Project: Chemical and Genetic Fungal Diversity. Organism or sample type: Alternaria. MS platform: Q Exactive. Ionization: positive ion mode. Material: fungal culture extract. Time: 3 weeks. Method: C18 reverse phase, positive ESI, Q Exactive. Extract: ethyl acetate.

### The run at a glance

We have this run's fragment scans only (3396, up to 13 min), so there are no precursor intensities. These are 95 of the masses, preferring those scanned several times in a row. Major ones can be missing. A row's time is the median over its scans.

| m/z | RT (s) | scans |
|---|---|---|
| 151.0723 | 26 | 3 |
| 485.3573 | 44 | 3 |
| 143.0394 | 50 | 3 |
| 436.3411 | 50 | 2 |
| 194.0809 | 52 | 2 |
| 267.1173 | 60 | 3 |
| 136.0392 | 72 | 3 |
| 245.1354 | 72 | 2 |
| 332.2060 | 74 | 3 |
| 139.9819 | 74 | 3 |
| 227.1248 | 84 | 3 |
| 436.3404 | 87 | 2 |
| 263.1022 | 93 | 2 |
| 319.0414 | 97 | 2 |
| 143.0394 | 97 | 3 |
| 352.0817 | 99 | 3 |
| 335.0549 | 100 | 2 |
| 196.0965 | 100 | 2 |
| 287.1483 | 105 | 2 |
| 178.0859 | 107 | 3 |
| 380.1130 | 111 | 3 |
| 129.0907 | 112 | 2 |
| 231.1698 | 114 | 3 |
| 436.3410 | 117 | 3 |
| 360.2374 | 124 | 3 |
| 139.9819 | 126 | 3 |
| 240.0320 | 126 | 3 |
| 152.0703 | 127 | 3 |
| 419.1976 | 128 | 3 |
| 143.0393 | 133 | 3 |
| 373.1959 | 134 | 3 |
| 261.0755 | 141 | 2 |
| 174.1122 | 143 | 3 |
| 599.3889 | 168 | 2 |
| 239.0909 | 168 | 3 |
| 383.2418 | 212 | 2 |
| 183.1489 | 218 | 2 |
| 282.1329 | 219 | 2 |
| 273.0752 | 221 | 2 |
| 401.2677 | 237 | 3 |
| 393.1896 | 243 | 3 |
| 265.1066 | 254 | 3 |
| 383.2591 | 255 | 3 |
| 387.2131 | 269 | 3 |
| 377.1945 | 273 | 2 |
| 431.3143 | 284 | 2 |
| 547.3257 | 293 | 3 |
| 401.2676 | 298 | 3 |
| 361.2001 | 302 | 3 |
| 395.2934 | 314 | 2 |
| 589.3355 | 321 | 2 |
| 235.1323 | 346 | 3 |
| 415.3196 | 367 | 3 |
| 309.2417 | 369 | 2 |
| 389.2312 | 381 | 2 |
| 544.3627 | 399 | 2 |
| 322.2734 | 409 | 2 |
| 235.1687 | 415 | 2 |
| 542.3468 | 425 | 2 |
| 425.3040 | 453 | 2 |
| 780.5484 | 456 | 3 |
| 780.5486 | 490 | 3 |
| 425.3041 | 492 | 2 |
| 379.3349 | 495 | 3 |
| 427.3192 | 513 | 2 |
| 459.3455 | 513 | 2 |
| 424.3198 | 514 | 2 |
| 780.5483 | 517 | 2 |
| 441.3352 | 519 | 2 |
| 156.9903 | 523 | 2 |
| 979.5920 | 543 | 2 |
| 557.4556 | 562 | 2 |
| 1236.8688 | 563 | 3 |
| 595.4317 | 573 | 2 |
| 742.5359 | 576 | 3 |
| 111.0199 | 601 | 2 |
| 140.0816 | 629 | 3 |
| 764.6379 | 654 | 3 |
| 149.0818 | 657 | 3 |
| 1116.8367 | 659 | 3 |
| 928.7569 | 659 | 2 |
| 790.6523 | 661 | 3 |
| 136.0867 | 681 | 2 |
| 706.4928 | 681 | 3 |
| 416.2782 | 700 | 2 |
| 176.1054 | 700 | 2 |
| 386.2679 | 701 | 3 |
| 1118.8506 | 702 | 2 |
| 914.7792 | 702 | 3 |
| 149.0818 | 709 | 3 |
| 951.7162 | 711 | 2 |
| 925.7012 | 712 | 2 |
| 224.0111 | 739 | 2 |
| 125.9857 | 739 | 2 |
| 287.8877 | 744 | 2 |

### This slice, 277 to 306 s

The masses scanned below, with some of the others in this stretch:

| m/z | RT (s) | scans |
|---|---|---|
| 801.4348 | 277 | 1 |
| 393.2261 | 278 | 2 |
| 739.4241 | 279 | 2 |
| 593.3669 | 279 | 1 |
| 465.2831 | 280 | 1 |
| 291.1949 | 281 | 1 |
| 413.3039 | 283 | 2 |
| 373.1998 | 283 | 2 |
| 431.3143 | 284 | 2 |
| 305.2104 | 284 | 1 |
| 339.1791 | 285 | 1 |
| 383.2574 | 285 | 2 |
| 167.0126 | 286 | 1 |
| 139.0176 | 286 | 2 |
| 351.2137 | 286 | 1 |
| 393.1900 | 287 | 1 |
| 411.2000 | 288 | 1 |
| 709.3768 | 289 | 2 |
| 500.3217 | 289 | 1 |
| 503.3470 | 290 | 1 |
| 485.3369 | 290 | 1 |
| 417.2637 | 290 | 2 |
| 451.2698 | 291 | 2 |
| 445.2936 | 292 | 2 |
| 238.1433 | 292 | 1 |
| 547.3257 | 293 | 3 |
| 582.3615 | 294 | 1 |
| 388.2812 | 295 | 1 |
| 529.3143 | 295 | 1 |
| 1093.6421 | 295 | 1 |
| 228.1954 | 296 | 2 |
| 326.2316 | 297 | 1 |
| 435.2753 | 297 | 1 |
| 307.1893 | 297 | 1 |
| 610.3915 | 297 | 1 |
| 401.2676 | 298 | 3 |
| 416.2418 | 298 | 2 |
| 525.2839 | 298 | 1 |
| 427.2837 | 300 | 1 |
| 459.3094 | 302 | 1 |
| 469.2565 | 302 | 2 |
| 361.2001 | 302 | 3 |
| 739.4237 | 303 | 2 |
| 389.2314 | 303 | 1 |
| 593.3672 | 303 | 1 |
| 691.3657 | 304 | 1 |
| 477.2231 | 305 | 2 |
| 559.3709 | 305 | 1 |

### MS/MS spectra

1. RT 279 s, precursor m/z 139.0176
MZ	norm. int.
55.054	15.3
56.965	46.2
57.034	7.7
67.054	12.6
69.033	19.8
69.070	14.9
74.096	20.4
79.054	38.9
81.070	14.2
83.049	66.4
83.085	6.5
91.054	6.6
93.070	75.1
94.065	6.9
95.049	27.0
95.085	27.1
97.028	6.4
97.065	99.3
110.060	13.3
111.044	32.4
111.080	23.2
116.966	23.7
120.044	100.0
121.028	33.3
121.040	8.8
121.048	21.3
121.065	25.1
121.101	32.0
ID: Probably not a sample metabolite as such: calcium adduct ion, CaC4H7N2O+. This scan alone may not settle the call.

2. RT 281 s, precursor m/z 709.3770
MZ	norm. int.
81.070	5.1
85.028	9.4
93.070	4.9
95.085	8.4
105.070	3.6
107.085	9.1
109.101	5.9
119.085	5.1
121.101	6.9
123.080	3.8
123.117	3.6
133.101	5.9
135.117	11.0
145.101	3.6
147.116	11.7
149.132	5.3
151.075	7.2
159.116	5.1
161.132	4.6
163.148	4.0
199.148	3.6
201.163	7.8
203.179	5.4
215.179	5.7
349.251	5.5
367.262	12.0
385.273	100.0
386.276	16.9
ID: Formula candidates: C37H57O13+, score 0.78. If right, neutral C37H56O13, [M+H]+. Assuming C37H57O13+: assigned ions: 385.273 C25H37O3+, 367.262 C25H35O2+, 349.251 C25H33O+, 215.179 C16H23+, 203.179 C15H23+, 201.163 C15H21+, 161.132 C12H17+, 159.116 C12H15+, 151.075 C9H11O2+, 149.132 C11H17+, 147.116 C11H15+, 135.117 C10H15+, 119.085 C9H11+, 109.101 C8H13+, 107.085 C8H11+, 95.085 C7H11+, 93.070 C7H9+, 85.028 C4H5O2+, 81.070 C6H9+. Losses from the precursor: C12H20O10 to 385.273.

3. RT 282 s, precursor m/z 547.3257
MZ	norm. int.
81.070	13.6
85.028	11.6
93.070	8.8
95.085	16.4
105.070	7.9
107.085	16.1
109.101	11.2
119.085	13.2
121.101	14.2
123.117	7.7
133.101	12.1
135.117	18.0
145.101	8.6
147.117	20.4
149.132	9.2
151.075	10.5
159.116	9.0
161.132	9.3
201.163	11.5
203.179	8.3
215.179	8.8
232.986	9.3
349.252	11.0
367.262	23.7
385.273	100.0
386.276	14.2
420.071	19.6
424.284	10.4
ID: Likely formula C31H46O8 ([M+H]+, ion C31H47O8+).
Peak formulas, by exact mass:
- m/z 385.273 C25H37O3+
- m/z 367.262 C25H35O2+
- m/z 349.252 C25H33O+
- m/z 215.179 C16H23+
- m/z 203.179 C15H23+
- m/z 201.163 C15H21+
- m/z 161.132 C12H17+
- m/z 159.116 C12H15+
- m/z 151.075 C9H11O2+
- m/z 149.132 C11H17+
- m/z 147.117 C11H15+
- m/z 145.101 C11H13+
- m/z 135.117 C10H15+
- m/z 123.117 C9H15+
- m/z 119.085 C9H11+
- m/z 109.101 C8H13+
- m/z 107.085 C8H11+
- m/z 105.070 C8H9+
- m/z 95.085 C7H11+
- m/z 93.070 C7H9+
- m/z 85.028 C4H5O2+
- m/z 81.070 C6H9+

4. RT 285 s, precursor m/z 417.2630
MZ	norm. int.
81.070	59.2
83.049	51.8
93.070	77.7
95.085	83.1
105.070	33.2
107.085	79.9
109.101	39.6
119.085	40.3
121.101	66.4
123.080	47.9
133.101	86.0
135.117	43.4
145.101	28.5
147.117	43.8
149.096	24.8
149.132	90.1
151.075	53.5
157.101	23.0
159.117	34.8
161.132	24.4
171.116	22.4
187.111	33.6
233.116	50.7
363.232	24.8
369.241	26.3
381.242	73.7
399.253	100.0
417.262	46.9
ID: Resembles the [M+H]+ spectrum of terpestacin (CC1=CCC2(C)C(=O)C(=O)C(=C(C)CO)C2CCC(C)C(O)CCC(C)=CCC1, m/z 403.2843); the precursor differs by +O -H2. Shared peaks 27, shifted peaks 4. Formula C25H36O5, [M+H]+. The link is tentative.
Peak formulas, by exact mass:
- m/z 417.262 C25H37O5+ (precursor)
- m/z 399.253 C25H35O4+
- m/z 381.242 C25H33O3+
- m/z 233.116 C14H17O3+
- m/z 187.111 C13H15O+
- m/z 171.116 C13H15+
- m/z 161.132 C12H17+
- m/z 159.117 C12H15+
- m/z 157.101 C12H13+
- m/z 151.075 C9H11O2+
- m/z 149.132 C11H17+
- m/z 149.096 C10H13O+
- m/z 147.117 C11H15+
- m/z 145.101 C11H13+
- m/z 135.117 C10H15+
- m/z 123.080 C8H11O+
- m/z 119.085 C9H11+
- m/z 109.101 C8H13+
- m/z 107.085 C8H11+
- m/z 105.070 C8H9+
- m/z 95.085 C7H11+
- m/z 93.070 C7H9+
- m/z 81.070 C6H9+

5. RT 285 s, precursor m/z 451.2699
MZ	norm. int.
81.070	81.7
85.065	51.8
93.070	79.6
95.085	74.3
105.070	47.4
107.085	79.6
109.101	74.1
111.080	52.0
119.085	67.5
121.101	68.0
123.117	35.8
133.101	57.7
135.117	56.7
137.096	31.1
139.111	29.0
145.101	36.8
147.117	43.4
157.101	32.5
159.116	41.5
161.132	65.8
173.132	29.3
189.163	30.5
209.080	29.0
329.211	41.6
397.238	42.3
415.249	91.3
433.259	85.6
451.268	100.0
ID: Likely formula C25H38O7 ([M+H]+, ion C25H39O7+).
Peak formulas, by exact mass:
- m/z 451.268 C25H39O7+ (precursor)
- m/z 433.259 C25H37O6+
- m/z 397.238 C25H33O4+
- m/z 329.211 C21H29O3+
- m/z 209.080 C11H13O4+
- m/z 189.163 C14H21+
- m/z 173.132 C13H17+
- m/z 161.132 C12H17+
- m/z 159.116 C12H15+
- m/z 157.101 C12H13+
- m/z 147.117 C11H15+
- m/z 145.101 C11H13+
- m/z 139.111 C9H15O+
- m/z 137.096 C9H13O+
- m/z 135.117 C10H15+
- m/z 123.117 C9H15+
- m/z 119.085 C9H11+
- m/z 111.080 C7H11O+
- m/z 109.101 C8H13+
- m/z 107.085 C8H11+
- m/z 105.070 C8H9+
- m/z 95.085 C7H11+
- m/z 93.070 C7H9+
- m/z 85.065 C5H9O+
- m/z 81.070 C6H9+

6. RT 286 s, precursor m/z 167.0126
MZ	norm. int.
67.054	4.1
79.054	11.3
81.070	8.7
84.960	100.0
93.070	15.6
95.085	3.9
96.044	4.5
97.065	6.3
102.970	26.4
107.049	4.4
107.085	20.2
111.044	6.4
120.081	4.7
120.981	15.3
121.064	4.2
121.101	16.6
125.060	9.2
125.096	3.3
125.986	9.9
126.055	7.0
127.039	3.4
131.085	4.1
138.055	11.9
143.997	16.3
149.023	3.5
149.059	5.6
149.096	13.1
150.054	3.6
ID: Likely inorganic or metal-containing ion. This scan alone may not settle the call.

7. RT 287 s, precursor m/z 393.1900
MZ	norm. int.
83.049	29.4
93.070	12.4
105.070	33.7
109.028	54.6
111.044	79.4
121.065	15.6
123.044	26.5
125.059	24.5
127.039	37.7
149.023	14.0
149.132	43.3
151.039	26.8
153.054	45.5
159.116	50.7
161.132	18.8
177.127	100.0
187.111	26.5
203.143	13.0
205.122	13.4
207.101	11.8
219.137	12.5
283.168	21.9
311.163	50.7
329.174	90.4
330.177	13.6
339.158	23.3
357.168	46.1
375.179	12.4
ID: Likely formula C21H28O7 ([M+H]+, ion C21H29O7+).
Peak formulas, by exact mass:
- m/z 375.179 C21H27O6+
- m/z 357.168 C21H25O5+
- m/z 339.158 C21H23O4+
- m/z 329.174 C20H25O4+
- m/z 311.163 C20H23O3+
- m/z 283.168 C19H23O2+
- m/z 219.137 C14H19O2+
- m/z 207.101 C12H15O3+
- m/z 205.122 C13H17O2+
- m/z 203.143 C14H19O+
- m/z 187.111 C13H15O+
- m/z 177.127 C12H17O+
- m/z 161.132 C12H17+
- m/z 159.116 C12H15+
- m/z 153.054 C8H9O3+
- m/z 151.039 C8H7O3+
- m/z 149.132 C11H17+
- m/z 149.023 C8H5O3+
- m/z 127.039 C6H7O3+
- m/z 125.059 C7H9O2+
- m/z 123.044 C7H7O2+
- m/z 121.065 C8H9O+
- m/z 111.044 C6H7O2+
- m/z 109.028 C6H5O2+
- m/z 105.070 C8H9+
- m/z 93.070 C7H9+
- m/z 83.049 C5H7O+

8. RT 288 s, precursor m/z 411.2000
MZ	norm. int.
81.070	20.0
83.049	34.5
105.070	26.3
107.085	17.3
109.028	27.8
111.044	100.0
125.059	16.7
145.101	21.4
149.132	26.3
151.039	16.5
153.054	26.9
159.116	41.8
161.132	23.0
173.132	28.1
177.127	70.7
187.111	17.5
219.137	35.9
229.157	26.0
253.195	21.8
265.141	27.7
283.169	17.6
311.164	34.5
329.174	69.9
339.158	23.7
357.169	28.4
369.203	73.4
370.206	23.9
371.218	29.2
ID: Likely formula C21H30O8 ([M+H]+, ion C21H31O8+).
Peak formulas, by exact mass:
- m/z 357.169 C21H25O5+
- m/z 339.158 C21H23O4+
- m/z 329.174 C20H25O4+
- m/z 311.164 C20H23O3+
- m/z 283.169 C19H23O2+
- m/z 253.195 C19H25+
- m/z 219.137 C14H19O2+
- m/z 187.111 C13H15O+
- m/z 177.127 C12H17O+
- m/z 173.132 C13H17+
- m/z 161.132 C12H17+
- m/z 159.116 C12H15+
- m/z 153.054 C8H9O3+
- m/z 151.039 C8H7O3+
- m/z 149.132 C11H17+
- m/z 145.101 C11H13+
- m/z 125.059 C7H9O2+
- m/z 111.044 C6H7O2+
- m/z 109.028 C6H5O2+
- m/z 107.085 C8H11+
- m/z 105.070 C8H9+
- m/z 83.049 C5H7O+
- m/z 81.070 C6H9+

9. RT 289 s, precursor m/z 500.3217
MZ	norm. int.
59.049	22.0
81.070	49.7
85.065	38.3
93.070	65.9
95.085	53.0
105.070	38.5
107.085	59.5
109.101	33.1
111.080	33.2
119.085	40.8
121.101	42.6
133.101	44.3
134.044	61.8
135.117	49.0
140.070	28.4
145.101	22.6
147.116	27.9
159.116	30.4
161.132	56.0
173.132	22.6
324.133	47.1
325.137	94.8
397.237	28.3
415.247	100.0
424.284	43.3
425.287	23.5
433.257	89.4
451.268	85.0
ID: Small ions: 173.132 C13H17+, 161.132 C12H17+, 159.116 C12H15+, 147.116 C11H15+, 145.101 C11H13+, 140.070 C7H10NO2+, 135.117 C10H15+, 119.085 C9H11+, 111.080 C7H11O+, 109.101 C8H13+, 107.085 C8H11+, 105.070 C8H9+, 95.085 C7H11+, 93.070 C7H9+, 85.065 C5H9O+, 81.070 C6H9+, 59.049 C3H7O+.

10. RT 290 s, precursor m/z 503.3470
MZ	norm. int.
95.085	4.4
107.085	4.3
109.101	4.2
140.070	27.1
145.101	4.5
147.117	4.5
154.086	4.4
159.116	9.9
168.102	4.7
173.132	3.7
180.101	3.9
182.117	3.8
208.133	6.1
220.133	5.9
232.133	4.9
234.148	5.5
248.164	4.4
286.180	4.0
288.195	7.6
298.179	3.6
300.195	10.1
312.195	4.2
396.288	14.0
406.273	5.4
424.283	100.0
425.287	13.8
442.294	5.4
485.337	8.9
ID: Composition C29H47N2O5+; not identified further.
Peak formulas, by exact mass:
- m/z 485.337 C29H45N2O4+
- m/z 442.294 C27H40NO4+
- m/z 424.283 C27H38NO3+
- m/z 406.273 C27H36NO2+
- m/z 396.288 C26H38NO2+
- m/z 312.195 C20H26NO2+
- m/z 300.195 C19H26NO2+
- m/z 288.195 C18H26NO2+
- m/z 248.164 C15H22NO2+
- m/z 234.148 C14H20NO2+
- m/z 232.133 C14H18NO2+
- m/z 220.133 C13H18NO2+
- m/z 208.133 C12H18NO2+
- m/z 168.102 C9H14NO2+
- m/z 159.116 C12H15+
- m/z 154.086 C8H12NO2+
- m/z 147.117 C11H15+
- m/z 145.101 C11H13+
- m/z 140.070 C7H10NO2+
- m/z 109.101 C8H13+
- m/z 107.085 C8H11+
- m/z 95.085 C7H11+

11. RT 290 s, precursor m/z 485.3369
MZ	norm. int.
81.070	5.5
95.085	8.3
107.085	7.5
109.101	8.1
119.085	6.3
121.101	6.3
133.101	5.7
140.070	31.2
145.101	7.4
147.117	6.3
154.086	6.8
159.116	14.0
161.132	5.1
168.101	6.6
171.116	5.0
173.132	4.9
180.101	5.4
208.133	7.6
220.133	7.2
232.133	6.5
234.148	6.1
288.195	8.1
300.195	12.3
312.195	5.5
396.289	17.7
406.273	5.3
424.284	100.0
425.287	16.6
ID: Best ion formula, uncertain: C29H45N2O4+.
Peak formulas, by exact mass:
- m/z 424.284 C27H38NO3+
- m/z 406.273 C27H36NO2+
- m/z 396.289 C26H38NO2+
- m/z 312.195 C20H26NO2+
- m/z 300.195 C19H26NO2+
- m/z 288.195 C18H26NO2+
- m/z 234.148 C14H20NO2+
- m/z 232.133 C14H18NO2+
- m/z 220.133 C13H18NO2+
- m/z 208.133 C12H18NO2+
- m/z 180.101 C10H14NO2+
- m/z 173.132 C13H17+
- m/z 171.116 C13H15+
- m/z 168.101 C9H14NO2+
- m/z 161.132 C12H17+
- m/z 159.116 C12H15+
- m/z 154.086 C8H12NO2+
- m/z 147.117 C11H15+
- m/z 145.101 C11H13+
- m/z 140.070 C7H10NO2+
- m/z 119.085 C9H11+
- m/z 109.101 C8H13+
- m/z 107.085 C8H11+
- m/z 95.085 C7H11+
- m/z 81.070 C6H9+

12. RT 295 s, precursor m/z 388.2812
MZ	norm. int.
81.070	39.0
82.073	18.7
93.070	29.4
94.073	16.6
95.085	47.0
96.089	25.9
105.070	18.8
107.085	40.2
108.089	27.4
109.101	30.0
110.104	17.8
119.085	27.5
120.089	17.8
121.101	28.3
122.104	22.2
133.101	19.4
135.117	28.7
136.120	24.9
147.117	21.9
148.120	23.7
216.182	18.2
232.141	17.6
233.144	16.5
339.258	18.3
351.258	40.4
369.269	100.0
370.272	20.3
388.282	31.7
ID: Small ions: 147.117 C11H15+, 135.117 C10H15+, 119.085 C9H11+, 109.101 C8H13+, 107.085 C8H11+, 105.070 C8H9+, 95.085 C7H11+, 93.070 C7H9+, 81.070 C6H9+.

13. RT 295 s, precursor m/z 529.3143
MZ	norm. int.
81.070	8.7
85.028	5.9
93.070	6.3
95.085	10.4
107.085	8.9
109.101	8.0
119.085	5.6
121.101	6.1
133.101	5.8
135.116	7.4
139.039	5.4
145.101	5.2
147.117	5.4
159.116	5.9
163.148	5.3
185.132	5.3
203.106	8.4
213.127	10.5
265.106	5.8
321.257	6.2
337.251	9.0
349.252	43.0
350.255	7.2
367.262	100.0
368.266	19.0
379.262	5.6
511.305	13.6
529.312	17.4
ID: This mass peaks at the same time as that of scan 3, and together they fit one molecule, C31H46O8, as [M+H]+ there and [M+H-H2O]+ here. That would make the ion C31H45O7+.
Peak formulas, by exact mass:
- m/z 529.312 C31H45O7+ (precursor)
- m/z 511.305 C31H43O6+
- m/z 379.262 C26H35O2+
- m/z 367.262 C25H35O2+
- m/z 349.252 C25H33O+
- m/z 337.251 C24H33O+
- m/z 321.257 C24H33+
- m/z 265.106 C14H17O5+
- m/z 213.127 C15H17O+
- m/z 203.106 C13H15O2+
- m/z 185.132 C14H17+
- m/z 163.148 C12H19+
- m/z 159.116 C12H15+
- m/z 147.117 C11H15+
- m/z 145.101 C11H13+
- m/z 139.039 C7H7O3+
- m/z 135.116 C10H15+
- m/z 119.085 C9H11+
- m/z 109.101 C8H13+
- m/z 107.085 C8H11+
- m/z 95.085 C7H11+
- m/z 93.070 C7H9+
- m/z 85.028 C4H5O2+
- m/z 81.070 C6H9+

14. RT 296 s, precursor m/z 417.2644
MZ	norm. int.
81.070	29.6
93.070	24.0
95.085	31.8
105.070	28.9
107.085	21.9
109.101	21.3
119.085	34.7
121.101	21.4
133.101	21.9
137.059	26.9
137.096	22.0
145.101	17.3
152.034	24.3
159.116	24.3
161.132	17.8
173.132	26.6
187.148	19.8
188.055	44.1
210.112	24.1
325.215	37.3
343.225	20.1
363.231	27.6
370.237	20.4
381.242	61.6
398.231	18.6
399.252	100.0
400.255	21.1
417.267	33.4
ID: Best ion formula, uncertain: C25H37O5+. This scan alone may not settle the call.
Peak formulas, by exact mass:
- m/z 417.267 C25H37O5+ (precursor)
- m/z 399.252 C25H35O4+
- m/z 381.242 C25H33O3+
- m/z 363.231 C25H31O2+
- m/z 343.225 C22H31O3+
- m/z 325.215 C22H29O2+
- m/z 187.148 C14H19+
- m/z 173.132 C13H17+
- m/z 161.132 C12H17+
- m/z 159.116 C12H15+
- m/z 145.101 C11H13+
- m/z 137.096 C9H13O+
- m/z 137.059 C8H9O2+
- m/z 119.085 C9H11+
- m/z 109.101 C8H13+
- m/z 107.085 C8H11+
- m/z 105.070 C8H9+
- m/z 95.085 C7H11+
- m/z 93.070 C7H9+
- m/z 81.070 C6H9+

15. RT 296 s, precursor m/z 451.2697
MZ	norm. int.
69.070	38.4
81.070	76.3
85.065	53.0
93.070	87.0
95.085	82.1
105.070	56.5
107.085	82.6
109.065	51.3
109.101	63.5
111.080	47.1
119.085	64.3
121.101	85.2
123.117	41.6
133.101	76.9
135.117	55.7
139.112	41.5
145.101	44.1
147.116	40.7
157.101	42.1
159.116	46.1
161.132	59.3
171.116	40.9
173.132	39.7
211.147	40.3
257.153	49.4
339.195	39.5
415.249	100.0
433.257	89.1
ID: Likely formula C25H38O7 ([M+H]+, ion C25H39O7+).
Peak formulas, by exact mass:
- m/z 433.257 C25H37O6+
- m/z 415.249 C25H35O5+
- m/z 339.195 C22H27O3+
- m/z 257.153 C17H21O2+
- m/z 211.147 C16H19+
- m/z 173.132 C13H17+
- m/z 171.116 C13H15+
- m/z 161.132 C12H17+
- m/z 159.116 C12H15+
- m/z 157.101 C12H13+
- m/z 147.116 C11H15+
- m/z 145.101 C11H13+
- m/z 139.112 C9H15O+
- m/z 135.117 C10H15+
- m/z 123.117 C9H15+
- m/z 119.085 C9H11+
- m/z 111.080 C7H11O+
- m/z 109.101 C8H13+
- m/z 109.065 C7H9O+
- m/z 107.085 C8H11+
- m/z 105.070 C8H9+
- m/z 95.085 C7H11+
- m/z 93.070 C7H9+
- m/z 85.065 C5H9O+
- m/z 81.070 C6H9+
- m/z 69.070 C5H9+

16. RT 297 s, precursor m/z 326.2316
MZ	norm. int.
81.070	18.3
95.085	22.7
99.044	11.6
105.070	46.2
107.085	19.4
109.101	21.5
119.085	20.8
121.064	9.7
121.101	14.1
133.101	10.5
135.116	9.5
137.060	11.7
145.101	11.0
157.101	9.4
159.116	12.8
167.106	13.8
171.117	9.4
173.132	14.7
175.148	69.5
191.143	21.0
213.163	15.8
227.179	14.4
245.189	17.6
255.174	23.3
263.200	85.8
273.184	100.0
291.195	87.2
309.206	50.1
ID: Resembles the [M+NH4]+ spectrum of Isolactarorufin (CC1(C)CC2C(C1)C(C)(O)C13CC1(COC3=O)C2O, m/z 284.1856); the precursor differs by +C3H6. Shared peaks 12, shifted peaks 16. That gives C18H28O4 ([M+NH4]+). The formula is firmer than the structure.
Peak formulas, by exact mass:
- m/z 309.206 C18H29O4+
- m/z 291.195 C18H27O3+
- m/z 273.184 C18H25O2+
- m/z 263.200 C17H27O2+
- m/z 255.174 C18H23O+
- m/z 245.189 C17H25O+
- m/z 227.179 C17H23+
- m/z 213.163 C16H21+
- m/z 175.148 C13H19+
- m/z 173.132 C13H17+
- m/z 171.117 C13H15+
- m/z 159.116 C12H15+
- m/z 157.101 C12H13+
- m/z 145.101 C11H13+
- m/z 135.116 C10H15+
- m/z 121.064 C8H9O+
- m/z 119.085 C9H11+
- m/z 109.101 C8H13+
- m/z 107.085 C8H11+
- m/z 105.070 C8H9+
- m/z 95.085 C7H11+
- m/z 81.070 C6H9+

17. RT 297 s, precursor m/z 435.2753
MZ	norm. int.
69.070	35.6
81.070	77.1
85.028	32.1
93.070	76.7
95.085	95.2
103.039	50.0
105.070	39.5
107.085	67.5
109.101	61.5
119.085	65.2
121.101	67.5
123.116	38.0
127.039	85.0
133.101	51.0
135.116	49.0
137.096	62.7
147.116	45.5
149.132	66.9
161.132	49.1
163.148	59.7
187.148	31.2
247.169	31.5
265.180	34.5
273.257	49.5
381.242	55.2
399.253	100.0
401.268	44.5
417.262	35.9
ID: Composition C25H39O6+; not identified further.
Peak formulas, by exact mass:
- m/z 417.262 C25H37O5+
- m/z 399.253 C25H35O4+
- m/z 381.242 C25H33O3+
- m/z 273.257 C20H33+
- m/z 265.180 C16H25O3+
- m/z 247.169 C16H23O2+
- m/z 187.148 C14H19+
- m/z 163.148 C12H19+
- m/z 161.132 C12H17+
- m/z 149.132 C11H17+
- m/z 147.116 C11H15+
- m/z 137.096 C9H13O+
- m/z 135.116 C10H15+
- m/z 127.039 C6H7O3+
- m/z 123.116 C9H15+
- m/z 119.085 C9H11+
- m/z 109.101 C8H13+
- m/z 107.085 C8H11+
- m/z 105.070 C8H9+
- m/z 103.039 C4H7O3+
- m/z 95.085 C7H11+
- m/z 93.070 C7H9+
- m/z 85.028 C4H5O2+
- m/z 81.070 C6H9+
- m/z 69.070 C5H9+

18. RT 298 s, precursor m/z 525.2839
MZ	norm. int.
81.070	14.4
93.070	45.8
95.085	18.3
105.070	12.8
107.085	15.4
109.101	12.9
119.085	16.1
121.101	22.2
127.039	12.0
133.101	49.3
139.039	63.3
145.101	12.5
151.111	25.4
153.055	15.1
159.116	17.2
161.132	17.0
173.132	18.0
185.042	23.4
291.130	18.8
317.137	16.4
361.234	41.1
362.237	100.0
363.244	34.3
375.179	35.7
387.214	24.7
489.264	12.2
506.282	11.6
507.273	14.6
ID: Losses from the precursor: H2O to 507.273, 2 H2O to 489.264. Small ions: 173.132 C13H17+, 161.132 C12H17+, 159.116 C12H15+, 153.055 C8H9O3+, 151.111 C10H15O+, 145.101 C11H13+, 139.039 C7H7O3+, 127.039 C6H7O3+, 119.085 C9H11+, 109.101 C8H13+, 107.085 C8H11+, 105.070 C8H9+, 95.085 C7H11+, 93.070 C7H9+, 81.070 C6H9+.

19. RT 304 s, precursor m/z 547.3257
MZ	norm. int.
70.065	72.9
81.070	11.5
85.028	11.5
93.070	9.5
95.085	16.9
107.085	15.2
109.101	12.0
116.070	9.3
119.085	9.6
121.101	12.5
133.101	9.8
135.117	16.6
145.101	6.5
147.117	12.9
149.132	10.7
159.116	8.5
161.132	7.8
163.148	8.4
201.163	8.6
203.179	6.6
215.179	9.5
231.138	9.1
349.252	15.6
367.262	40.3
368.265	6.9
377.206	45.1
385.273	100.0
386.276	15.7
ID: Losses from the precursor: C6H10O5 to 385.273, C6H12O6 to 367.262. Small ions: 163.148 C12H19+, 161.132 C12H17+, 159.116 C12H15+, 149.132 C11H17+, 147.117 C11H15+, 145.101 C11H13+, 135.117 C10H15+, 119.085 C9H11+, 116.070 C5H10NO2+, 109.101 C8H13+, 107.085 C8H11+, 95.085 C7H11+, 93.070 C7H9+, 85.028 C4H5O2+, 81.070 C6H9+, 70.065 C4H8N+.

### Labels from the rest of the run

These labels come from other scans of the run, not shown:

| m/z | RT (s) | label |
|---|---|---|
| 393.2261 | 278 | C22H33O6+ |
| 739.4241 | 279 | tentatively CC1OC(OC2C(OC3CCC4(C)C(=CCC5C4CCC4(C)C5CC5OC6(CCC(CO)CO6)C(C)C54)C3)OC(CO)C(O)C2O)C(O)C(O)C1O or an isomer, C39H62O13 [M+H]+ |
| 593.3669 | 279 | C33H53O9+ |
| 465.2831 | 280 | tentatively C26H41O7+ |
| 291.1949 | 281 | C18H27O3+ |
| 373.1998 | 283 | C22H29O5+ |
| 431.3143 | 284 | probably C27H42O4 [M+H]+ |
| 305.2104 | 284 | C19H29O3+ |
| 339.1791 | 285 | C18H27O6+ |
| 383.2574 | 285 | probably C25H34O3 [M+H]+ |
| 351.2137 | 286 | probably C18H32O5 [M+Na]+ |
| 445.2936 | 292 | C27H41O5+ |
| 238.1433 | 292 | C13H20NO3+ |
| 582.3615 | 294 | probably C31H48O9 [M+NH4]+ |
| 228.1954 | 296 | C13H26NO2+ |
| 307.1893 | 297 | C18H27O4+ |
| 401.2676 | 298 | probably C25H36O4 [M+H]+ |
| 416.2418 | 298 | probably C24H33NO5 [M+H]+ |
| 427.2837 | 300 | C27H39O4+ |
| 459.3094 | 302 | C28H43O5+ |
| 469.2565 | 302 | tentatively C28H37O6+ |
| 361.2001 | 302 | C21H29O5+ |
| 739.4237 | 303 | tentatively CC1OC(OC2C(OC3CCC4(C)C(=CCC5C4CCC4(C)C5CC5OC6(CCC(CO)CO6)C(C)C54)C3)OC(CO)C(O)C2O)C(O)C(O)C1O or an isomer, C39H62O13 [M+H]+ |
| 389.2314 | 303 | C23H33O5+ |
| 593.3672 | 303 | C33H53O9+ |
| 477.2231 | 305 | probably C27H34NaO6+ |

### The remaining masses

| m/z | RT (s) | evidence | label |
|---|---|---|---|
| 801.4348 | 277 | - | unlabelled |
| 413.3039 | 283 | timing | probably [M+H-H2O]+ of the molecule that gives 431.3143 (C27H42O4) |
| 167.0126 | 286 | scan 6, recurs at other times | probably an inorganic or metal-containing ion (perhaps background, or a peak's tail) |
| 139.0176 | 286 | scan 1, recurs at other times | probably a calcium adduct ion (perhaps background, or a peak's tail) |
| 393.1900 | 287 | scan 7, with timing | probably [M+H-H2O]+ of the molecule that gives 411.2000 (C21H30O8) |
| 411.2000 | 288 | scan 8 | probably C21H30O8 [M+H]+ |
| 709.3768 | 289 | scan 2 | unlabelled |
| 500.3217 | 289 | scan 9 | unlabelled |
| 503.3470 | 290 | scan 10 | C29H47N2O5+ |
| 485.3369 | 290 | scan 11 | tentatively C29H45N2O4+ |
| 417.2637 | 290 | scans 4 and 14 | probably C25H36O5 [M+H]+ |
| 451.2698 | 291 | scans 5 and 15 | probably C25H38O7 [M+H]+ |
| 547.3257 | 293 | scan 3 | probably C31H46O8 [M+H]+ |
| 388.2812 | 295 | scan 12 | unlabelled |
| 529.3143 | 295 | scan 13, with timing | probably [M+H-H2O]+ of the molecule that gives 547.3257 (C31H46O8) |
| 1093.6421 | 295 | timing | probably [2M+H]+ of the molecule that gives 547.3257 (C31H46O8) |
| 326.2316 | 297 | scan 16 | probably C18H28O4 [M+NH4]+ |
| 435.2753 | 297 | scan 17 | C25H39O6+ |
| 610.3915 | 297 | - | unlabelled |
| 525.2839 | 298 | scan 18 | unlabelled |
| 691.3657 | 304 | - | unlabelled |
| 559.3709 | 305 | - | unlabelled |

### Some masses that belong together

- At 284 s, 2 masses probably come from one molecule, C27H42O4: 431.3143 [M+H]+ and 413.3039 [M+H-H2O]+.
- At 288 s, 2 masses probably come from one molecule, C21H30O8: 411.2000 [M+H]+ and 393.1900 [M+H-H2O]+.
- At 293 s, 3 masses probably come from one molecule, C31H46O8: 547.3257 [M+H]+, 529.3143 [M+H-H2O]+ and 1093.6421 [2M+H]+.